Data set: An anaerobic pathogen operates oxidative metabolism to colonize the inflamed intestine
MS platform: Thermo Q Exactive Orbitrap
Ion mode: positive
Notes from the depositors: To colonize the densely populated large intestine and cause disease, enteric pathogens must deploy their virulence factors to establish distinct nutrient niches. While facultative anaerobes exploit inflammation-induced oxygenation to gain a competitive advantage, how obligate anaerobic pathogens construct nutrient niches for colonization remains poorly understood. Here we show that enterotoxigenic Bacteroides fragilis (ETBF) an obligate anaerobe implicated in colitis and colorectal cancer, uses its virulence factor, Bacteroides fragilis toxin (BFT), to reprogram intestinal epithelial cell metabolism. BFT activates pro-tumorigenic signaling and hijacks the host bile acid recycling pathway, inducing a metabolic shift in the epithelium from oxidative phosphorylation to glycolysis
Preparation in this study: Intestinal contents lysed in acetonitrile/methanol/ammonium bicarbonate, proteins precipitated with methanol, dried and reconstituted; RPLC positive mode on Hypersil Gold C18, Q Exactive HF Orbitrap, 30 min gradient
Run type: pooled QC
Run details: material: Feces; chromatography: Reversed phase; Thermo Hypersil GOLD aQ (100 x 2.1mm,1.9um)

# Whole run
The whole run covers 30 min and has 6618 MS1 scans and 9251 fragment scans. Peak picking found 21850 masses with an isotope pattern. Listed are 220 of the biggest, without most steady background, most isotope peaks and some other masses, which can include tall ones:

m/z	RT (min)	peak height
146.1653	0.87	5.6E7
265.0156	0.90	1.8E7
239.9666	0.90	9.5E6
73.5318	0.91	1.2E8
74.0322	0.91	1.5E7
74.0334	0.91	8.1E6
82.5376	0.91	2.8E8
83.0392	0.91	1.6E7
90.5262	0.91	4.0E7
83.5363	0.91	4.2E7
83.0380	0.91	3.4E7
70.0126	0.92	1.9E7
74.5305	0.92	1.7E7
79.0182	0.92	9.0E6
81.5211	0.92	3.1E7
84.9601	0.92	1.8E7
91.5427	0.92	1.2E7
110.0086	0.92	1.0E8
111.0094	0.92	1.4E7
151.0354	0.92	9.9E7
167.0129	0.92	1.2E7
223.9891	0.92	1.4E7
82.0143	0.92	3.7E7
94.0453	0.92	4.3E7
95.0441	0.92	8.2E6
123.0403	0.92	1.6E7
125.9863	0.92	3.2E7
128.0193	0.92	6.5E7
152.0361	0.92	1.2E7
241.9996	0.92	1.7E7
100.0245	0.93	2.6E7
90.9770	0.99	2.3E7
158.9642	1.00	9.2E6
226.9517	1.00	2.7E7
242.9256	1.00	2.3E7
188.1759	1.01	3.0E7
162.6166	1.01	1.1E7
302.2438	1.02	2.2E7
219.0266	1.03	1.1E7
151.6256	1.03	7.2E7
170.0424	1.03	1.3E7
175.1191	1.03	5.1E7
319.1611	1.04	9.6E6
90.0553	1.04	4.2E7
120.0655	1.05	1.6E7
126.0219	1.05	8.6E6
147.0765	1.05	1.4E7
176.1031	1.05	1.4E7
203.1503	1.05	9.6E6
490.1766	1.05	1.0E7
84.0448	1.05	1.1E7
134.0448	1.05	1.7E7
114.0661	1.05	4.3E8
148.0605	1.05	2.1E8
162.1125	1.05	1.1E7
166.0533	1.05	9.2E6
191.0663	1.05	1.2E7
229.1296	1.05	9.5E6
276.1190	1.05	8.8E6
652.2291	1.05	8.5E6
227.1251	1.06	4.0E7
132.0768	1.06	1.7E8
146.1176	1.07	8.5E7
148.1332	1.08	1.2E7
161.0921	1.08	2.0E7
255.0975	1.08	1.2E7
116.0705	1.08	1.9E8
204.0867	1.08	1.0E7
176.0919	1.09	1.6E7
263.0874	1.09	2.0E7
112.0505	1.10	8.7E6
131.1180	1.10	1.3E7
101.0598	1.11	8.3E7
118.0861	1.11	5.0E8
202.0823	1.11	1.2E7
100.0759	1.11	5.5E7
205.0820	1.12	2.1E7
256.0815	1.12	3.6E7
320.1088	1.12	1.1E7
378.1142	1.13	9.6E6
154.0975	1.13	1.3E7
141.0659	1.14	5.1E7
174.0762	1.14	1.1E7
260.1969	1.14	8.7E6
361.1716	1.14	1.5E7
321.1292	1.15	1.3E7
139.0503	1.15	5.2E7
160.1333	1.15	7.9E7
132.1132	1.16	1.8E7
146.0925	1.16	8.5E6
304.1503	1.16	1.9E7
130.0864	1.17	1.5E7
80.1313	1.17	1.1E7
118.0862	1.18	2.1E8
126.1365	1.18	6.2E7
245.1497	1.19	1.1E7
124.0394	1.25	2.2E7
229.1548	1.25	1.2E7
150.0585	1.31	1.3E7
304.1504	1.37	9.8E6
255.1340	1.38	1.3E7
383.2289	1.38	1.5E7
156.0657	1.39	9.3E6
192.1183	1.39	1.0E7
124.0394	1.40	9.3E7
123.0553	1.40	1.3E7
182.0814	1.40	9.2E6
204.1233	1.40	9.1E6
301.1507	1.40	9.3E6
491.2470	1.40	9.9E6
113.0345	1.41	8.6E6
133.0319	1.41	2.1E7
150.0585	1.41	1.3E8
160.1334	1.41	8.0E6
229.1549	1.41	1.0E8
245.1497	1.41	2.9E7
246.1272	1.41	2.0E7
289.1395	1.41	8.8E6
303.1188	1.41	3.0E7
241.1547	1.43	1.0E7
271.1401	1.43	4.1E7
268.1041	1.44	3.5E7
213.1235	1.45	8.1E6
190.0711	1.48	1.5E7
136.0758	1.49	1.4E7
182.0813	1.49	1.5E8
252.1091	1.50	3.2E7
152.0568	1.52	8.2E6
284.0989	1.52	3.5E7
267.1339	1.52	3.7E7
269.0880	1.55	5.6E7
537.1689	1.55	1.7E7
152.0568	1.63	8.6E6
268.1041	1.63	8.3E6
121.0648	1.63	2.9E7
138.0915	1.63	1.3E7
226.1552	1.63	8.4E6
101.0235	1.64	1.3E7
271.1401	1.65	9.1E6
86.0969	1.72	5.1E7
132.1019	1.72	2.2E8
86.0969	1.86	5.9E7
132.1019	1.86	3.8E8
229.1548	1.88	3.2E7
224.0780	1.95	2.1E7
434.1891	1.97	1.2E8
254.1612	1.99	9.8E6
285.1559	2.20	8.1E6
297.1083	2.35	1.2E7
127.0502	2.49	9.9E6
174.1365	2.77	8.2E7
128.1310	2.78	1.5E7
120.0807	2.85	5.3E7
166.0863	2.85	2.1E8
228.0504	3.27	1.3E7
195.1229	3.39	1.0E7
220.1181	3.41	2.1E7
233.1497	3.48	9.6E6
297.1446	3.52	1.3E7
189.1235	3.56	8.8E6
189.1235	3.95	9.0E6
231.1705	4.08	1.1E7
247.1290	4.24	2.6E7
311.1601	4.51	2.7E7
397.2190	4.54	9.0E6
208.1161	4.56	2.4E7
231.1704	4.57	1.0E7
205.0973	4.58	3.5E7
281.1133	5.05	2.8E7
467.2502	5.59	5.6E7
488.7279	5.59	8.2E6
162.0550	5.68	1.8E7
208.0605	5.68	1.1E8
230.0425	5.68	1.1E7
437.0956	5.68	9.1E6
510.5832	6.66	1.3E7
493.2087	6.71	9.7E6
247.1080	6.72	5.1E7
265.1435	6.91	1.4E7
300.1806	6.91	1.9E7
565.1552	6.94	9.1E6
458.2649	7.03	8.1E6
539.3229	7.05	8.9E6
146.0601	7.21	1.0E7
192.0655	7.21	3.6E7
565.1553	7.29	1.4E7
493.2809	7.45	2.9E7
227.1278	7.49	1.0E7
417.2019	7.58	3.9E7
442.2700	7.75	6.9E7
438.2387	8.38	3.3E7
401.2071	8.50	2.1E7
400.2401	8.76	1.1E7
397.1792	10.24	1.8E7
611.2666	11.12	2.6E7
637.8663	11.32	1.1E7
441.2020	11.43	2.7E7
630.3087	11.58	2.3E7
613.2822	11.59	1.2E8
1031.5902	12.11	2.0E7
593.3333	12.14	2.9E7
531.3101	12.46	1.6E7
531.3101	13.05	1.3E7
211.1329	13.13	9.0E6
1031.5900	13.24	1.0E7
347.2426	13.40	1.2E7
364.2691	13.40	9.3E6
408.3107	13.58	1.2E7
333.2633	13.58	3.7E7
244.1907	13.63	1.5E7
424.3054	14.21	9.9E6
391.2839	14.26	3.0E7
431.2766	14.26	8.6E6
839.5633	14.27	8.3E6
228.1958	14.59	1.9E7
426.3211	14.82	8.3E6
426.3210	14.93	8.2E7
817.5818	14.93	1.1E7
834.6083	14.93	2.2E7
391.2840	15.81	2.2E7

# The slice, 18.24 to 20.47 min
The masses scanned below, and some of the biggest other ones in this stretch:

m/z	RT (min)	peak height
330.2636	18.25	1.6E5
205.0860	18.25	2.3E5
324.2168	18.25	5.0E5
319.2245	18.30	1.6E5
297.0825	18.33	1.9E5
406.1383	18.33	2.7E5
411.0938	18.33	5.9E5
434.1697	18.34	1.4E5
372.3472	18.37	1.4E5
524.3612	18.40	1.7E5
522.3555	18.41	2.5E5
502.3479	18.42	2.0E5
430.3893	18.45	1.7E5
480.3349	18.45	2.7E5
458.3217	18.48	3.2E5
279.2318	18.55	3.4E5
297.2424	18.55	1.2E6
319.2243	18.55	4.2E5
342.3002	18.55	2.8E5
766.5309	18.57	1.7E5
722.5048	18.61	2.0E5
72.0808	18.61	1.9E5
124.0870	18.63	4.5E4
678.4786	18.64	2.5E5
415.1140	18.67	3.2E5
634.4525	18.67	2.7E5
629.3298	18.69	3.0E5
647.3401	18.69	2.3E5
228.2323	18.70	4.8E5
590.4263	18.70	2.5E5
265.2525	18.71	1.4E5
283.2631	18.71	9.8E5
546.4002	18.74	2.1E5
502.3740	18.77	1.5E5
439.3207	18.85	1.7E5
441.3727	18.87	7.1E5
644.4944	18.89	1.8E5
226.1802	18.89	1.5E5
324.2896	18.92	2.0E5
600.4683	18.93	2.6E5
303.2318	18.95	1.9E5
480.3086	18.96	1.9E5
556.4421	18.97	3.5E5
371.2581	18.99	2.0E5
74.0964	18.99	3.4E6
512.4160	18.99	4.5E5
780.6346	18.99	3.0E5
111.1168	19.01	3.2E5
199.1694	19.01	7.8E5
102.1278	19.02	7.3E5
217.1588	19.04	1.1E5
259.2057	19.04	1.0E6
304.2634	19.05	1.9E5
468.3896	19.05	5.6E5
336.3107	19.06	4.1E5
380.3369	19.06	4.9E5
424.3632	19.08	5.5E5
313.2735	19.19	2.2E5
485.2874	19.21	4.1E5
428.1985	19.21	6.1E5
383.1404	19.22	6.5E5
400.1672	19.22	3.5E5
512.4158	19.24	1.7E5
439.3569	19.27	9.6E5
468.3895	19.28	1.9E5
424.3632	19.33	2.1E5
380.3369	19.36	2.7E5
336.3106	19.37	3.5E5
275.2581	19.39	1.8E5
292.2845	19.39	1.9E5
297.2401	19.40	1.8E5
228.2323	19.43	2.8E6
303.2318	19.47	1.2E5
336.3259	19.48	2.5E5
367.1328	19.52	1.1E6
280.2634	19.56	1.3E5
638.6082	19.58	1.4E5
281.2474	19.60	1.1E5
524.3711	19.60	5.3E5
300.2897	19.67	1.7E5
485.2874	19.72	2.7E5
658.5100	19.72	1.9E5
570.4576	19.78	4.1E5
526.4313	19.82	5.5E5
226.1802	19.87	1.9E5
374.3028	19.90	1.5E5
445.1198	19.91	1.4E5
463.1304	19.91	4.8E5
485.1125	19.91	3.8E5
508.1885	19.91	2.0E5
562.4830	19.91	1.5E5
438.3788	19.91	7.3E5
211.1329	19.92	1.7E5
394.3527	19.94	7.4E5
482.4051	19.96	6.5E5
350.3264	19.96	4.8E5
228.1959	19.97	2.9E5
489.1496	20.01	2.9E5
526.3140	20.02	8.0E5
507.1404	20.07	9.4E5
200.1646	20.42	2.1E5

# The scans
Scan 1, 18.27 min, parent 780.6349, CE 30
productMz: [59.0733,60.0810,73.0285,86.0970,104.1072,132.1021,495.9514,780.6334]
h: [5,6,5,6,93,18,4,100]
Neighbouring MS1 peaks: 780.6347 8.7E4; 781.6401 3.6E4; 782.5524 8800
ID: Fragments: 132.1021 C6H14NO2+, 104.1072 C5H14NO+. Likely formula C46H86NO8 ([M]+, ion C46H86NO8+). Estimated probability 0.90. Likely class: Glycerolipids.

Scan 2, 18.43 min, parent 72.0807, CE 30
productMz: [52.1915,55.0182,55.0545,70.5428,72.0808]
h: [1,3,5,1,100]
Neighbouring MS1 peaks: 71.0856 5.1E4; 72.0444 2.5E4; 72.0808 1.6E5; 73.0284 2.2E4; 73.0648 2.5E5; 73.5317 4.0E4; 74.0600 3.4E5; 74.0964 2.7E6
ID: Losses from the precursor: NH3 to 55.0545. The ion is C4H10N+. This scan alone may not settle the call.

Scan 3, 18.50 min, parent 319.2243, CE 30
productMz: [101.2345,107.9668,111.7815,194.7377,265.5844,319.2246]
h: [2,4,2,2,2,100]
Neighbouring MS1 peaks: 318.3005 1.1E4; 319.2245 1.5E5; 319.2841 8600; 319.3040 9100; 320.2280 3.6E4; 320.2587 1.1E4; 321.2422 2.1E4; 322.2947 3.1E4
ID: The ion is C18H32NaO3+. Another ion of the same compound would help confirm this.

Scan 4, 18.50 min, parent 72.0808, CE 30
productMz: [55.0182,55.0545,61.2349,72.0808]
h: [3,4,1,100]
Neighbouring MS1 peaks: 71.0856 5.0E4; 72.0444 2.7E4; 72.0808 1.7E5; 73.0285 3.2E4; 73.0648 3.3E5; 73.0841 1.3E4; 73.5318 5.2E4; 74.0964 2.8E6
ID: Losses from the precursor: NH3 to 55.0545. The ion is C4H10N+. This scan alone may not settle the call.

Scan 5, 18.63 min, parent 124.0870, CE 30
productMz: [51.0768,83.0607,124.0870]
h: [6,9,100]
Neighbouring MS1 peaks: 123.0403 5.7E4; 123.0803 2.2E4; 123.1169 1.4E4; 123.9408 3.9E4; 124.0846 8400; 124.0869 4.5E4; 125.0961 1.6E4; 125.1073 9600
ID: The ion is C6H10N3+. Another ion of the same compound would help confirm this. Estimated probability 0.91.

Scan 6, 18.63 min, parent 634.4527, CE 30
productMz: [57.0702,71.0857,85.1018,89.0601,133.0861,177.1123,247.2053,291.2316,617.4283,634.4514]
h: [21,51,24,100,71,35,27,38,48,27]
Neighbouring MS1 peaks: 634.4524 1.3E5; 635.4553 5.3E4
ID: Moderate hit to Nonoxynol-9, CCCCCCCCCc1ccc(OCCOCCOCCOCCOCCOCCOCCOCCOCCO)cc1; C33H60O10 as [M+NH4]+. The formula is firmer than the structure. Class: Benzenoids / Phenol ethers.

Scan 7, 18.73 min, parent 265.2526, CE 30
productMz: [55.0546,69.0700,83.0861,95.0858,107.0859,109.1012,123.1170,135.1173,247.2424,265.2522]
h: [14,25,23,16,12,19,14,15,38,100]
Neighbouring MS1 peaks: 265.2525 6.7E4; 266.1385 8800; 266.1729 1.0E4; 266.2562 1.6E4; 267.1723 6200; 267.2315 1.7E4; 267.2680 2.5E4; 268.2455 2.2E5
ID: Fragment formulas: 247.2424 C18H31+, 83.0861 C6H11+, 69.0700 C5H9+. The ion is C18H33O+. Estimated probability 1.00. Likely class: Fatty Acyls.

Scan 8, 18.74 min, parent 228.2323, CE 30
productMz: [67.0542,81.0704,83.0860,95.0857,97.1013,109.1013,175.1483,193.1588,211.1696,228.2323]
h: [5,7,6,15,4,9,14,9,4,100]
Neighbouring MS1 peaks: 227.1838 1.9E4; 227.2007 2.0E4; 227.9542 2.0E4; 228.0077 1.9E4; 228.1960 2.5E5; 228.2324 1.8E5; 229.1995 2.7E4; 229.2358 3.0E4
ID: Assigned product ions: 109.1013 C8H13+, 95.0857 C7H11+, 83.0860 C6H11+, 81.0704 C6H9+. Likely formula C14H29NO ([M+H]+, ion C14H30NO+). Estimated probability 0.94.
Candidates for C14H29NO [M+H]+, with the chance of each: 2-aminotetradec-3-en-1-ol, CCCCCCCCCCC=CC(N)CO (27%); other (73%)

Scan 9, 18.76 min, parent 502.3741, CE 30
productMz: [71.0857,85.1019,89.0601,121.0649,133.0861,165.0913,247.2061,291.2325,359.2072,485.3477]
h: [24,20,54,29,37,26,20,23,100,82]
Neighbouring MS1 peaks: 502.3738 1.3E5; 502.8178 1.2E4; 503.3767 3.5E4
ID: Fragment formulas: 485.3477 C27H49O7+, 359.2072 C18H31O7+. Likely formula C27H48O7 ([M+NH4]+, ion C27H52NO7+). Estimated probability 0.87. Likely class: Benzene and substituted derivatives.
Candidates for C27H48O7 [M+NH4]+, with the chance of each: CCCCCCC(C)(C)c1ccc(OCCOCCOCCOCCOCCOCCO)cc1 (13%); CCCCCCCCCc1ccc(OCCOCCOCCOCCOCCOCCO)cc1 (12%); other (75%)

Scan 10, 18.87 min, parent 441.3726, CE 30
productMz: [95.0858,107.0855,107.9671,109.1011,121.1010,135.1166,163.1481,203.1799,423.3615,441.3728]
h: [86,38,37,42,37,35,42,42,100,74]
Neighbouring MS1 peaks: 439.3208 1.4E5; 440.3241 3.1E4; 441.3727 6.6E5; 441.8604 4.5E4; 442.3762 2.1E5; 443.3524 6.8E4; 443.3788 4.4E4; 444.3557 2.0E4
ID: Fragments: 423.3615 C30H47O+, 95.0858 C7H11+. The ion is C30H49O2+. Estimated probability 1.00. Likely class: Prenol lipids.

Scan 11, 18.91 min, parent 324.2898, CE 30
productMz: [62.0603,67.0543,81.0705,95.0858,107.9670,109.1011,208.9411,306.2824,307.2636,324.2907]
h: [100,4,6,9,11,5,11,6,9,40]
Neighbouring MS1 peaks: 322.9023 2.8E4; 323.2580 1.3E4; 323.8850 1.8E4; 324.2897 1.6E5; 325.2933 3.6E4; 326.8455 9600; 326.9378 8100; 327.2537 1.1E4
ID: Assigned ions: 307.2636 C20H35O2+, 95.0858 C7H11+, 81.0705 C6H9+, 62.0603 C2H8NO+. NAE 18:2, C20H37NO2, [M+H]+; N-acylethanolamine by its class-specific fragments.

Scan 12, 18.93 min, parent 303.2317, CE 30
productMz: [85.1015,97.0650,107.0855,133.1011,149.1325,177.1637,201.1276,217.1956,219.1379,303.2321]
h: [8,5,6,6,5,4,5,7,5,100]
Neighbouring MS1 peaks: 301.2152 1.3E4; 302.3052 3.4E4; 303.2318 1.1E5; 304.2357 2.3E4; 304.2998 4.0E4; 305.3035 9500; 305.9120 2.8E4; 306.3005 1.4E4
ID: Assigned product ions: 219.1379 C14H19O2+, 217.1956 C16H25+, 201.1276 C14H17O+, 133.1011 C10H13+, 107.0855 C8H11+, 85.1015 C6H13+. The ion is C20H31O2+. Estimated probability 0.99.

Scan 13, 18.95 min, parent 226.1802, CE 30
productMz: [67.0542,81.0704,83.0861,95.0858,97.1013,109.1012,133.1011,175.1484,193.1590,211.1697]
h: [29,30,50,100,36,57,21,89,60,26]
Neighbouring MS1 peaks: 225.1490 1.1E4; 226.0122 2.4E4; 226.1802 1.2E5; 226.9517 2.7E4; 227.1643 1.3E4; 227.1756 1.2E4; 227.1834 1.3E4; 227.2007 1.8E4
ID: Peaks explained: 109.1012 C8H13+, 95.0858 C7H11+, 83.0861 C6H11+. Best ion formula, uncertain: C13H24NO2+. Estimated probability 0.85.

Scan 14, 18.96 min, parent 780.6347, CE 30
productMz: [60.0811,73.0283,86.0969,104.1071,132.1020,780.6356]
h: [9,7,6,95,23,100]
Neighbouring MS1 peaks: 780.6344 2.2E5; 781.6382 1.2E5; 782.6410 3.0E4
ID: Fragment formulas: 132.1020 C6H14NO2+, 104.1071 C5H14NO+. Likely formula C46H86NO8 ([M]+, ion C46H86NO8+). Estimated probability 0.90. Likely class: Glycerolipids.

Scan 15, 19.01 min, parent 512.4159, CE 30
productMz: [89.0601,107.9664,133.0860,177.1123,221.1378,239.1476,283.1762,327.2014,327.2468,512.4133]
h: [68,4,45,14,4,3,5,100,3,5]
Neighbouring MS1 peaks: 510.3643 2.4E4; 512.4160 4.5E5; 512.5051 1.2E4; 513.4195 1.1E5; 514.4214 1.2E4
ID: Assigned ions: 327.2014 C14H31O8+, 133.0860 C6H13O3+, 89.0601 C4H9O2+. Likely formula C26H54O8 ([M+NH4]+, ion C26H58NO8+). Estimated probability 0.95. Likely class: Organooxygen compounds.
Candidates for C26H54O8 [M+NH4]+, with the chance of each: Dodecylheptaglycol, CCCCCCCCCCCCOCCOCCOCCOCCOCCOCCOCCO (18%); CCCCCCCCCCC(C)OCCOCCOCCOCCOCCOCCOCCO (in silico) (7%); CCCCCCCC(CCCC)OCCOCCOCCOCCOCCOCCOCCO (6%); other (69%)

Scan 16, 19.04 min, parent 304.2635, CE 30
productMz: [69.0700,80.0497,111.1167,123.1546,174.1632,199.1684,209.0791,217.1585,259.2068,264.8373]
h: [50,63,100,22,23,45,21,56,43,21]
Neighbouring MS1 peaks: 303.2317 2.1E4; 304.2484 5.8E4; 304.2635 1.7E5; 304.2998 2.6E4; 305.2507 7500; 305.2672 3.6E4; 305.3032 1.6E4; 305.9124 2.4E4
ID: Assigned product ions: 111.1167 C8H15+, 80.0497 C5H6N+. The ion is C20H34NO+. Estimated probability 0.97.

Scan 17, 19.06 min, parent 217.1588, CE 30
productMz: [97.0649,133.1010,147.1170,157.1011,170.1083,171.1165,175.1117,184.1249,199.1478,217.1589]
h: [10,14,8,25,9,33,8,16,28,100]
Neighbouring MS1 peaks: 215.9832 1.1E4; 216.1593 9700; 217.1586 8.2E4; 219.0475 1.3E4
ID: Peaks explained: 199.1478 C15H19+, 171.1165 C13H15+, 157.1011 C12H13+, 147.1170 C11H15+, 133.1010 C10H13+, 97.0649 C6H9O+. The ion is C15H21O+. Estimated probability 1.00.

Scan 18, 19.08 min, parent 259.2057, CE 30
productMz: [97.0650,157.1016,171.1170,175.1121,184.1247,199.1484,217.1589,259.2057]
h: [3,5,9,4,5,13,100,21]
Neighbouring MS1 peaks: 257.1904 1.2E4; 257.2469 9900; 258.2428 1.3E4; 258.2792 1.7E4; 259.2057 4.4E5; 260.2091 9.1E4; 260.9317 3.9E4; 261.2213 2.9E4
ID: Assigned ions: 217.1589 C15H21O+, 199.1484 C15H19+, 171.1170 C13H15+, 157.1016 C12H13+. The ion is C18H27O+. Estimated probability 0.94.

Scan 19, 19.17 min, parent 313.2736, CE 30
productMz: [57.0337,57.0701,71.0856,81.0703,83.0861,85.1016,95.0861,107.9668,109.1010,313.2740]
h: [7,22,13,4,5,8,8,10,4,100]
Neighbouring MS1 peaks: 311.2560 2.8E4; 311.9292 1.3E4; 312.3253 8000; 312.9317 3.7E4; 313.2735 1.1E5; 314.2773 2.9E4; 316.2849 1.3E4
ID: Assigned ions: 95.0861 C7H11+, 71.0856 C5H11+, 57.0701 C4H9+. Probably MG 16:0, C19H38O4, as [M+H-H2O]+. Estimated probability 0.83.

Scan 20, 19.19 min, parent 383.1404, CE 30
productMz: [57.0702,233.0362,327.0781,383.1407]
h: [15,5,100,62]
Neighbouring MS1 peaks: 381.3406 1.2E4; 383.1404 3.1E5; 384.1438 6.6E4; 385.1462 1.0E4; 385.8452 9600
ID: Losses from the precursor: C4H8 to 327.0781. Peaks explained: 327.0781 C18H16O4P+, 57.0702 C4H9+. Tentatively (2-tert-butylphenyl) diphenyl phosphate, CC(C)(C)c1ccccc1OP(=O)(Oc1ccccc1)Oc1ccccc1 or a related isomer (C22H23O4P, [M+H]+). Estimated probability 0.51.
Candidates for C22H23O4P [M+H]+, with the chance of each: (2-tert-butylphenyl) diphenyl phosphate, CC(C)(C)c1ccccc1OP(=O)(Oc1ccccc1)Oc1ccccc1 (31%); (4-tert-butylphenyl) diphenyl phosphate, CC(C)(C)c1ccc(OP(=O)(Oc2ccccc2)Oc2ccccc2)cc1 (22%); other (47%)

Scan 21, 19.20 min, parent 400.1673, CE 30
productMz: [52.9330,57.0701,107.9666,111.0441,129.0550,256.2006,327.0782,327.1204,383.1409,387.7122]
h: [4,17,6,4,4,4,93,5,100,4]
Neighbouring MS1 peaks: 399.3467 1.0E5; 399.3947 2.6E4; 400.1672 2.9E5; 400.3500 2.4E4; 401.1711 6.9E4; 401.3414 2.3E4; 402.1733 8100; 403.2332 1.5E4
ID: Elutes with scan 20, and the two masses fit one molecule, C22H23O4P, as [M+H]+ there and [M+NH4]+ here. So this ion is probably C22H27NO4P+.

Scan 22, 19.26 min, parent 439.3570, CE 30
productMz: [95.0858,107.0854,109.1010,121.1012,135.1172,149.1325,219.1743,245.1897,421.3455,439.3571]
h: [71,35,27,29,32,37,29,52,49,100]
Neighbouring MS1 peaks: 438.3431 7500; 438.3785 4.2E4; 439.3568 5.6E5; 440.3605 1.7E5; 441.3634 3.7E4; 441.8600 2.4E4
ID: Assigned product ions: 421.3455 C30H45O+, 245.1897 C17H25O+, 95.0858 C7H11+. The ion is C30H47O2+. Estimated probability 1.00.

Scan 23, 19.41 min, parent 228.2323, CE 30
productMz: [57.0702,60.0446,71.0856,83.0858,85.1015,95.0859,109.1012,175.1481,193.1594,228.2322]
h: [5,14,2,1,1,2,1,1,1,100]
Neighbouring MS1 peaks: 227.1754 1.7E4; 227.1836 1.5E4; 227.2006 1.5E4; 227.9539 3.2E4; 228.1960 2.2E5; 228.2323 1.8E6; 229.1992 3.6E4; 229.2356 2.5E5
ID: Assigned ions: 109.1012 C8H13+, 95.0859 C7H11+, 85.1015 C6H13+, 71.0856 C5H11+, 60.0446 C2H6NO+, 57.0702 C4H9+. The ion is C14H30NO+. Estimated probability 0.99.
Candidates for C14H29NO [M+H]+, with the chance of each: N-dodecylacetamide, CCCCCCCCCCCCNC(C)=O (13%); other (87%)

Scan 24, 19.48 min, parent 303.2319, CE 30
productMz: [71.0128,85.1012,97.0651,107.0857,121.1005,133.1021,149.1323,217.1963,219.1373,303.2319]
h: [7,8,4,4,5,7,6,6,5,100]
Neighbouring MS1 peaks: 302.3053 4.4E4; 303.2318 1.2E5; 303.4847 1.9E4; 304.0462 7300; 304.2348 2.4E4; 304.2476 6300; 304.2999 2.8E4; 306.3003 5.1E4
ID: Peaks explained: 149.1323 C11H17+, 133.1021 C10H13+, 85.1012 C6H13+, 71.0128 C3H3O2+. The ion is C20H31O2+. Estimated probability 0.99.

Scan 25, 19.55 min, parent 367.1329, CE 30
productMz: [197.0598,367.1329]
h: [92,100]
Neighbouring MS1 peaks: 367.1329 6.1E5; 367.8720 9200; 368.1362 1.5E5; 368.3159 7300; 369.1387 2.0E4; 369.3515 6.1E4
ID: Likely formula C25H18O3 ([M+H]+, ion C25H19O3+). Estimated probability 0.98. Likely class: Benzene and substituted derivatives.
Candidates for C25H18O3 [M+H]+, with the chance of each: bis(4-phenoxyphenyl)methanone, O=C(c1ccc(Oc2ccccc2)cc1)c1ccc(Oc2ccccc2)cc1 (46%); bis[4-(4-hydroxyphenyl)phenyl]methanone, O=C(c1ccc(-c2ccc(O)cc2)cc1)c1ccc(-c2ccc(O)cc2)cc1 (3%); other (51%)

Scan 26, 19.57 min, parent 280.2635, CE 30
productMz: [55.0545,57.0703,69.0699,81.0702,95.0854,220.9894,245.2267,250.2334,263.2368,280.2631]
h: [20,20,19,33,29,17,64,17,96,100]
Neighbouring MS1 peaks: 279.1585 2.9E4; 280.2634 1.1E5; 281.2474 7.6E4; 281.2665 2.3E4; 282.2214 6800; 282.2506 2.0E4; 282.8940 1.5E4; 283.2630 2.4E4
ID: Peaks explained: 263.2368 C18H31O+, 245.2267 C18H29+, 95.0854 C7H11+, 81.0702 C6H9+, 57.0703 C4H9+, 55.0545 C4H7+. The ion is C18H34NO+. Estimated probability 1.00. Likely class: Fatty Acyls.

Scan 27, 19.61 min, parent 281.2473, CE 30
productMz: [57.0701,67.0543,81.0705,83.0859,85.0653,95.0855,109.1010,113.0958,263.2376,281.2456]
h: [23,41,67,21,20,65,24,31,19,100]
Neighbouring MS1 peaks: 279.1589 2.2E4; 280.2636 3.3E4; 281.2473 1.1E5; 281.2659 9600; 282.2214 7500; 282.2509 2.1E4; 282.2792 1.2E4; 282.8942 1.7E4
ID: Losses from the precursor: H2O to 263.2376. Low-mass fragments fit 113.0958 C7H13O+, 109.1010 C8H13+, 95.0855 C7H11+, 67.0543 C5H7+, 57.0701 C4H9+. No formula scored well. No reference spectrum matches.

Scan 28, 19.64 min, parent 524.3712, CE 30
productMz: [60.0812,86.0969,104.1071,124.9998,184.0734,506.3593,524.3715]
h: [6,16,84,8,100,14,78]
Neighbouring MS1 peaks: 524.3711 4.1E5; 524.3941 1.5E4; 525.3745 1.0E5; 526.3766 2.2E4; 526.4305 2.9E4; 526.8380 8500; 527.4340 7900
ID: Assigned ions: 184.0734 C5H15NO4P+, 104.1071 C5H14NO+. Fragments are those of a lysophosphatidylcholine. Mass fits LPC 18:0, C26H54NO7P, as [M+H]+.

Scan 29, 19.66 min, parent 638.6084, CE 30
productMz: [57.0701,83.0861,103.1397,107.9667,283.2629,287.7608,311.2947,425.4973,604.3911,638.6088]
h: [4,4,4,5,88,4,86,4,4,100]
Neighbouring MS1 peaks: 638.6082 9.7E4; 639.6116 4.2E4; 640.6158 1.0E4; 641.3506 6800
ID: Peaks explained: 311.2947 C20H39O2+, 283.2629 C18H35O2+. The ion is C40H80NO4+. Estimated probability 0.95.

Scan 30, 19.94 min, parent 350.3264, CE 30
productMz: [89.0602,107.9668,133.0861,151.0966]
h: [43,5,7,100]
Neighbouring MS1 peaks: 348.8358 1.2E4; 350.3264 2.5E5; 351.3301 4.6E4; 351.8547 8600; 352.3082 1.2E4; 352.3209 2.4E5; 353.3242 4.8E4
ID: Likely formula C19H40O4 ([M+NH4]+, ion C19H44NO4+). Estimated probability 0.93. Likely class: Organooxygen compounds.
Candidates for C19H40O4 [M+NH4]+, with the chance of each: 2-[2-(2-tridecoxyethoxy)ethoxy]ethanol, CCCCCCCCCCCCCOCCOCCOCCO (50%); 2-[2-(2-tridecan-2-yloxyethoxy)ethoxy]ethanol, CCCCCCCCCCCC(C)OCCOCCOCCO (9%); other (41%)

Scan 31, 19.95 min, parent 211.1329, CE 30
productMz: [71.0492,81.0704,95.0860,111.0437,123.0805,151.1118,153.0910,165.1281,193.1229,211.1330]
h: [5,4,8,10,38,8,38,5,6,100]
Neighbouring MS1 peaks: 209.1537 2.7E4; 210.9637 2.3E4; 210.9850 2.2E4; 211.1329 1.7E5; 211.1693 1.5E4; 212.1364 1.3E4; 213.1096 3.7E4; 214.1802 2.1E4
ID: Fragments: 153.0910 C9H13O2+, 151.1118 C10H15O+, 123.0805 C8H11O+, 111.0437 C6H7O2+. The ion is C12H19O3+. Estimated probability 1.00.

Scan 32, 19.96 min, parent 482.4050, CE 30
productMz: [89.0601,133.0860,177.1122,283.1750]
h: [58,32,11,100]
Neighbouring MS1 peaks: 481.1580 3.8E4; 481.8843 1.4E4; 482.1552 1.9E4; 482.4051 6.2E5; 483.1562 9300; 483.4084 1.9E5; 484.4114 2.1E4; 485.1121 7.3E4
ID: Likely formula C25H52O7 ([M+NH4]+, ion C25H56NO7+). Estimated probability 0.92. Likely class: Organooxygen compounds.
Candidates for C25H52O7 [M+NH4]+, with the chance of each: CCCCCCCCCCCCCOCCOCCOCCOCCOCCOCCO (28%); CCCCCCCCCCCC(C)OCCOCCOCCOCCOCCOCCO (in silico) (6%); other (66%)

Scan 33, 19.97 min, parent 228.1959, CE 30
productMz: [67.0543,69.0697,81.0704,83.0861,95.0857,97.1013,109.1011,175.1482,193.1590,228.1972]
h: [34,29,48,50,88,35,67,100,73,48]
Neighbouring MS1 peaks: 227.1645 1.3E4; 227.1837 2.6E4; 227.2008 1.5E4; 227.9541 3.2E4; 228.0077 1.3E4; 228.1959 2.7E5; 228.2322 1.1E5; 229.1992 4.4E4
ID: Assigned product ions: 175.1482 C13H19+, 95.0857 C7H11+. The ion is C13H26NO2+. Estimated probability 1.00. Likely class: Fatty Acyls.

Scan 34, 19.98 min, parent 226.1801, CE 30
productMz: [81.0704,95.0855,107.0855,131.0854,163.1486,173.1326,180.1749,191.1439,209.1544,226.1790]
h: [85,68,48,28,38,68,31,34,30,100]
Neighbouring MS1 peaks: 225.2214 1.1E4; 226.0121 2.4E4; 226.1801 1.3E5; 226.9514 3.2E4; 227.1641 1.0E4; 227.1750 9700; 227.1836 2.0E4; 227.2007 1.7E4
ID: Fragments: 173.1326 C13H17+, 95.0855 C7H11+, 81.0704 C6H9+. The ion is C13H24NO2+. Estimated probability 0.98.

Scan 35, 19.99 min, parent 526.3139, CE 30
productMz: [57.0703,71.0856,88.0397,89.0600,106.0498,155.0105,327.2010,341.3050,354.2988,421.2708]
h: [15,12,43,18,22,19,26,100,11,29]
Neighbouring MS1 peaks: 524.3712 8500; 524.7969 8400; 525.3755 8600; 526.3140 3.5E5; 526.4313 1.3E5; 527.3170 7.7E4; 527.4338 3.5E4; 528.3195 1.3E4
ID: Tentative: LPS 18:0 (C24H48NO9P, [M+H]+). Belongs to lysophosphatidylserine.

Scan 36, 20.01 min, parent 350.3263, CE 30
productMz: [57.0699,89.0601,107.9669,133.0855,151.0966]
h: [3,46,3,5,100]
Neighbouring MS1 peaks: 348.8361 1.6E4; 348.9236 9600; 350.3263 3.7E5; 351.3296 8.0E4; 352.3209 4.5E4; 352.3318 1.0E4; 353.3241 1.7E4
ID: Likely formula C19H40O4 ([M+NH4]+, ion C19H44NO4+). Estimated probability 0.94. Likely class: Organooxygen compounds.
Candidates for C19H40O4 [M+NH4]+, with the chance of each: 2-[2-(2-tridecoxyethoxy)ethoxy]ethanol, CCCCCCCCCCCCCOCCOCCOCCO (50%); 2-[2-(2-tridecan-2-yloxyethoxy)ethoxy]ethanol, CCCCCCCCCCCC(C)OCCOCCOCCO (9%); other (41%)

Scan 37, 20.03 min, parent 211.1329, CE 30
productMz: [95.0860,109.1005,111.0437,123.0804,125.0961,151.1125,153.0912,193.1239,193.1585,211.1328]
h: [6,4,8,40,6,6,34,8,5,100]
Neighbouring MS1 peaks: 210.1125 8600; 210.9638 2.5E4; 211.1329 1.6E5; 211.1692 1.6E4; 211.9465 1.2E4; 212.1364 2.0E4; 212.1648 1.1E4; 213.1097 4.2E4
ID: Assigned product ions: 153.0912 C9H13O2+, 123.0804 C8H11O+, 111.0437 C6H7O2+. The ion is C12H19O3+. Estimated probability 1.00.

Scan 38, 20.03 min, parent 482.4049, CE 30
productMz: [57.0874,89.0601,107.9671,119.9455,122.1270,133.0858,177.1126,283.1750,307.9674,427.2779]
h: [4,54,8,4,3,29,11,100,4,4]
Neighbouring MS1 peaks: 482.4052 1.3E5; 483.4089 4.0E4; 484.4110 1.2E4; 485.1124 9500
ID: Likely formula C25H52O7 ([M+NH4]+, ion C25H56NO7+). Estimated probability 0.90. Likely class: Organooxygen compounds.
Candidates for C25H52O7 [M+NH4]+, with the chance of each: CCCCCCCCCCCCCOCCOCCOCCOCCOCCOCCO (28%); CCCCCCCCCCCC(C)OCCOCCOCCOCCOCCOCCO (in silico) (6%); other (66%)

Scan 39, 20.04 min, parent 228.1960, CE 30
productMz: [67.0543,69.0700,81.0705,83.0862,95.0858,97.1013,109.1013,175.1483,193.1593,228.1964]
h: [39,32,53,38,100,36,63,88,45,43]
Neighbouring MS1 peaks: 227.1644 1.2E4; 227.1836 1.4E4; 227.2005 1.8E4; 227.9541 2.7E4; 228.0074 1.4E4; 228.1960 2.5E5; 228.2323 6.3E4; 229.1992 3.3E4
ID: Assigned product ions: 175.1483 C13H19+, 95.0858 C7H11+. The ion is C13H26NO2+. Estimated probability 1.00. Likely class: Fatty Acyls.

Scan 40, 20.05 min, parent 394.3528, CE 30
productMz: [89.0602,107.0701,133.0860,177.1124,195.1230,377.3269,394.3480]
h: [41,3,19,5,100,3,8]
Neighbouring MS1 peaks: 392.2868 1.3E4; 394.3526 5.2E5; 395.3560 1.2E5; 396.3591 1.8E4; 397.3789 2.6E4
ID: Likely formula C21H44O5 ([M+NH4]+, ion C21H48NO5+). Estimated probability 0.98. Likely class: Organooxygen compounds.
Candidates for C21H44O5 [M+NH4]+, with the chance of each: 2-[2-[2-(2-tridecoxyethoxy)ethoxy]ethoxy]ethanol, CCCCCCCCCCCCCOCCOCCOCCOCCO (13%); 2-[2-[2-(2-tridecan-7-yloxyethoxy)ethoxy]ethoxy]ethanol, CCCCCCC(CCCCCC)OCCOCCOCCOCCO (6%); CCCCCCCCCCCC(C)OCCOCCOCCOCCO (in silico) (4%); other (77%)

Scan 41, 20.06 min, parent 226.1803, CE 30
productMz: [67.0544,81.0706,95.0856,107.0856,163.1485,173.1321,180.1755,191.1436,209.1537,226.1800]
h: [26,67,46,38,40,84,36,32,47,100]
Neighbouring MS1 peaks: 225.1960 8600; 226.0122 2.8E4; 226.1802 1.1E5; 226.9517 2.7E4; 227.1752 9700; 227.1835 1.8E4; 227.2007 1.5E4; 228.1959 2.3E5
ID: Peaks explained: 209.1537 C13H21O2+, 173.1321 C13H17+, 95.0856 C7H11+, 81.0706 C6H9+. The ion is C13H24NO2+. Estimated probability 0.98.

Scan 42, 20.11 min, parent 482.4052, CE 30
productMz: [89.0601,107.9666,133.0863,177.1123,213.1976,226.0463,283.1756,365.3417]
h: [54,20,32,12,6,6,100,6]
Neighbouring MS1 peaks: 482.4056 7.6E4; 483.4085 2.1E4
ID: Fragment formulas: 365.3417 C24H45O2+, 283.1756 C12H27O7+. Likely formula C25H52O7 ([M+NH4]+, ion C25H56NO7+). Estimated probability 0.90. Likely class: Organooxygen compounds.
Candidates for C25H52O7 [M+NH4]+, with the chance of each: CCCCCCCCCCCCCOCCOCCOCCOCCOCCOCCO (28%); CCCCCCCCCCCC(C)OCCOCCOCCOCCOCCOCCO (in silico) (6%); other (66%)

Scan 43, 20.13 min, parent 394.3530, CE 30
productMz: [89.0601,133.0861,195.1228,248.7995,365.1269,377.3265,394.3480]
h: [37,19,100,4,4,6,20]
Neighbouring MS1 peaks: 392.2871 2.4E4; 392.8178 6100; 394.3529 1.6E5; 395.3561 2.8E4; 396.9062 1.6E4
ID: Assigned ions: 377.3265 C21H45O5+, 195.1228 C8H19O5+. Likely formula C21H44O5 ([M+NH4]+, ion C21H48NO5+). Estimated probability 0.96. Likely class: Organooxygen compounds.
Candidates for C21H44O5 [M+NH4]+, with the chance of each: 2-[2-[2-(2-tridecoxyethoxy)ethoxy]ethoxy]ethanol, CCCCCCCCCCCCCOCCOCCOCCOCCO (13%); 2-[2-[2-(2-tridecan-7-yloxyethoxy)ethoxy]ethoxy]ethanol, CCCCCCC(CCCCCC)OCCOCCOCCOCCO (6%); CCCCCCCCCCCC(C)OCCOCCOCCOCCO (in silico) (4%); other (77%)

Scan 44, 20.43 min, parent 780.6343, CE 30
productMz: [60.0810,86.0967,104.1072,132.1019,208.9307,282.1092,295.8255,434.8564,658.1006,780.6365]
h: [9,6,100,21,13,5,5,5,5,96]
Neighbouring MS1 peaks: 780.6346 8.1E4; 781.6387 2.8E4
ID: Peaks explained: 132.1019 C6H14NO2+, 104.1072 C5H14NO+. Likely formula C46H86NO8 ([M]+, ion C46H86NO8+). Estimated probability 0.86. Likely class: Glycerolipids.

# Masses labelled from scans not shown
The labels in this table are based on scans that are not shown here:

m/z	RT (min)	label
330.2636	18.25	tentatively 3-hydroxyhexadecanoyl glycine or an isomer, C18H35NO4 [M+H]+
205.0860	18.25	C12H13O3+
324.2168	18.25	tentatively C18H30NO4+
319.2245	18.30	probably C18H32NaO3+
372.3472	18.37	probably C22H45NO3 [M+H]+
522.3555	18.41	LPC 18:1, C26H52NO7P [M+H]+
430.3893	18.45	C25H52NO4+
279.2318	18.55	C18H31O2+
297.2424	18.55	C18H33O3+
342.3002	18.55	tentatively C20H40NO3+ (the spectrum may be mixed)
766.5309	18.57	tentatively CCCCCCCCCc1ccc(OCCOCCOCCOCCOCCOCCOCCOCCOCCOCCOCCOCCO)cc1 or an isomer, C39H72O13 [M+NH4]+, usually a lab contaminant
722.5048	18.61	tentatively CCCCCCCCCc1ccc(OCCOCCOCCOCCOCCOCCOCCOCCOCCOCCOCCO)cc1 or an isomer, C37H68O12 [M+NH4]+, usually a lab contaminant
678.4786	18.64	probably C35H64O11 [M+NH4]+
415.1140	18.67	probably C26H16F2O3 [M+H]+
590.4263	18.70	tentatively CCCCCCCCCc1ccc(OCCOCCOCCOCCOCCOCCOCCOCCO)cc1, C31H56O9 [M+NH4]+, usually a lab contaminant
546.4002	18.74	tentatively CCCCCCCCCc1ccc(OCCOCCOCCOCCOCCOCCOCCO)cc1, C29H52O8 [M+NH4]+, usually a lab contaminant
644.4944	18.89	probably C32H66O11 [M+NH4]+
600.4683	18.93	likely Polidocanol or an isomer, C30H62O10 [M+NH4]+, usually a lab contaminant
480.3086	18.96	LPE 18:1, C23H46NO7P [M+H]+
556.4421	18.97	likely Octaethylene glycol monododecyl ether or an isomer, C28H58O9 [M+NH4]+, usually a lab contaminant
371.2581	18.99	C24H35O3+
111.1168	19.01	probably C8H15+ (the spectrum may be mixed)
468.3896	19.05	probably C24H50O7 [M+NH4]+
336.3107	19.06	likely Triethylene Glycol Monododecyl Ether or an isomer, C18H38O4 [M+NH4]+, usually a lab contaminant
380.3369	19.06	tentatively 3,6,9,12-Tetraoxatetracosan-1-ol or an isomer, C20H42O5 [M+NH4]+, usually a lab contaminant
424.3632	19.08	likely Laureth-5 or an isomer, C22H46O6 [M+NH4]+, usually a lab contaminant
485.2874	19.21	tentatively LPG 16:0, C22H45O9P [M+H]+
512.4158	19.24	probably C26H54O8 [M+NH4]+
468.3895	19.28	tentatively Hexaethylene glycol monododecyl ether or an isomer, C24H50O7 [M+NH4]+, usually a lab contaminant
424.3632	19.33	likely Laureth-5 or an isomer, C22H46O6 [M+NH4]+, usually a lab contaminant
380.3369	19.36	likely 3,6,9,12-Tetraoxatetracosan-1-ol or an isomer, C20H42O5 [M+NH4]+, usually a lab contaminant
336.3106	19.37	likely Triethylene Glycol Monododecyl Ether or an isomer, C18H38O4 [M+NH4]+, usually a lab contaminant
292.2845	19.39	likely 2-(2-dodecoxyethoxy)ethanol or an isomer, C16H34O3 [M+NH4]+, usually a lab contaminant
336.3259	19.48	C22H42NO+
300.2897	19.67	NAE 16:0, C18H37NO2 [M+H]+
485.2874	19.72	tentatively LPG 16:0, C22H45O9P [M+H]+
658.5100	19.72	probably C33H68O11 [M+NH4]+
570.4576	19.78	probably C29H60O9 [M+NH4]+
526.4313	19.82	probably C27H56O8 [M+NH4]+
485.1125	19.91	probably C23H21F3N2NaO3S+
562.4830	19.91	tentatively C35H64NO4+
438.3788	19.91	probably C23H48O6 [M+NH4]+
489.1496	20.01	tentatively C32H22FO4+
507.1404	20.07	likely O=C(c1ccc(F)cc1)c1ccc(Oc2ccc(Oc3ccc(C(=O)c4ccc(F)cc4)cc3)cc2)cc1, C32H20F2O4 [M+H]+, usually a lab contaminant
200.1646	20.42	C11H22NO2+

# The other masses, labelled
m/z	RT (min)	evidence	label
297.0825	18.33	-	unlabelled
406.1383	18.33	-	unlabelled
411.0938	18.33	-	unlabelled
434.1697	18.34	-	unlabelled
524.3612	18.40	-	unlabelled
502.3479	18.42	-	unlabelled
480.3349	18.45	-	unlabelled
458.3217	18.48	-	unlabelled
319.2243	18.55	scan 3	probably C18H32NaO3+
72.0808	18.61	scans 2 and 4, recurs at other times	probably C4H10N+ (perhaps background, or a peak's tail)
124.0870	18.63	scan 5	probably C6H10N3+
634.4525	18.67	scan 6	tentatively Nonoxynol-9 or an isomer, C33H60O10 [M+NH4]+, usually a lab contaminant
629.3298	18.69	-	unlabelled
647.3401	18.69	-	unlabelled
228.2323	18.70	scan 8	probably C14H29NO [M+H]+
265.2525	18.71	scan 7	C18H33O+
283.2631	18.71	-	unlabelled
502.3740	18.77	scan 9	probably C27H48O7 [M+NH4]+
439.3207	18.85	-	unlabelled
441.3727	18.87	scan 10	C30H49O2+
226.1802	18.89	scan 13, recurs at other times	tentatively C13H24NO2+ (perhaps background, or a peak's tail)
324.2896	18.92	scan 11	NAE 18:2, C20H37NO2 [M+H]+
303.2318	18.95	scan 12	C20H31O2+
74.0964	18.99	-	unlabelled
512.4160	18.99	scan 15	probably C26H54O8 [M+NH4]+
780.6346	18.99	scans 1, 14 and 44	probably C46H86NO8 [M]+
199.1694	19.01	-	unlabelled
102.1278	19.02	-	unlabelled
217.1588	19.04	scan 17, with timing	C15H21O+, probably an in-source fragment of the molecule that gives 259.2057 (C18H27O+)
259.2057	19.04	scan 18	C18H27O+
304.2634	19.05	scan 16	C20H34NO+
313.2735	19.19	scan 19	likely MG 16:0, C19H38O4 [M+H-H2O]+
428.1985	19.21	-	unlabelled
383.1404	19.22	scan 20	tentatively (2-tert-butylphenyl) diphenyl phosphate or an isomer, C22H23O4P [M+H]+, usually a lab contaminant
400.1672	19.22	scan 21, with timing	probably [M+NH4]+ of the molecule that gives 383.1404 (tentatively (2-tert-butylphenyl) diphenyl phosphate or an isomer), usually a lab contaminant
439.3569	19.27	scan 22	C30H47O2+
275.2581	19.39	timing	probably [M+H]+ of the molecule that gives 292.2845 (likely 2-(2-dodecoxyethoxy)ethanol or an isomer), usually a lab contaminant
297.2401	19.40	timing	probably [M+Na]+ of the molecule that gives 292.2845 (likely 2-(2-dodecoxyethoxy)ethanol or an isomer), usually a lab contaminant
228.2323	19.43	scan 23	C14H30NO+
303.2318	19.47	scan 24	C20H31O2+
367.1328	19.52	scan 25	probably C25H18O3 [M+H]+
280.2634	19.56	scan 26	C18H34NO+
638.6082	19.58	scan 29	C40H80NO4+
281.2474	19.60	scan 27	unlabelled
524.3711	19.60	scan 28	LPC 18:0, C26H54NO7P [M+H]+
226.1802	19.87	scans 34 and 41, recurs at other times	C13H24NO2+ (perhaps background, or a peak's tail)
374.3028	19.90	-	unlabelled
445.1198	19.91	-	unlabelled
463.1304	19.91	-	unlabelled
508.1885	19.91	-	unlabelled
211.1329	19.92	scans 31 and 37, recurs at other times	C12H19O3+ (perhaps background, or a peak's tail)
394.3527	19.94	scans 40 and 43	probably C21H44O5 [M+NH4]+
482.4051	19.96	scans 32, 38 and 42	probably C25H52O7 [M+NH4]+
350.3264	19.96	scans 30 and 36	probably C19H40O4 [M+NH4]+
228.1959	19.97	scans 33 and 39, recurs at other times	C13H26NO2+ (perhaps background, or a peak's tail)
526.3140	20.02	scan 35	tentatively LPS 18:0 or an isomer, C24H48NO9P [M+H]+

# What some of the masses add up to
- At 19.22 min, 2 masses probably come from one molecule, tentatively (2-tert-butylphenyl) diphenyl phosphate or an isomer (C22H23O4P), usually a lab contaminant: 383.1404 [M+H]+ and 400.1672 [M+NH4]+.
- At 19.39 min, 3 masses probably come from one molecule, likely 2-(2-dodecoxyethoxy)ethanol or an isomer (C16H34O3), usually a lab contaminant: 292.2845 [M+NH4]+, 275.2581 [M+H]+ and 297.2401 [M+Na]+.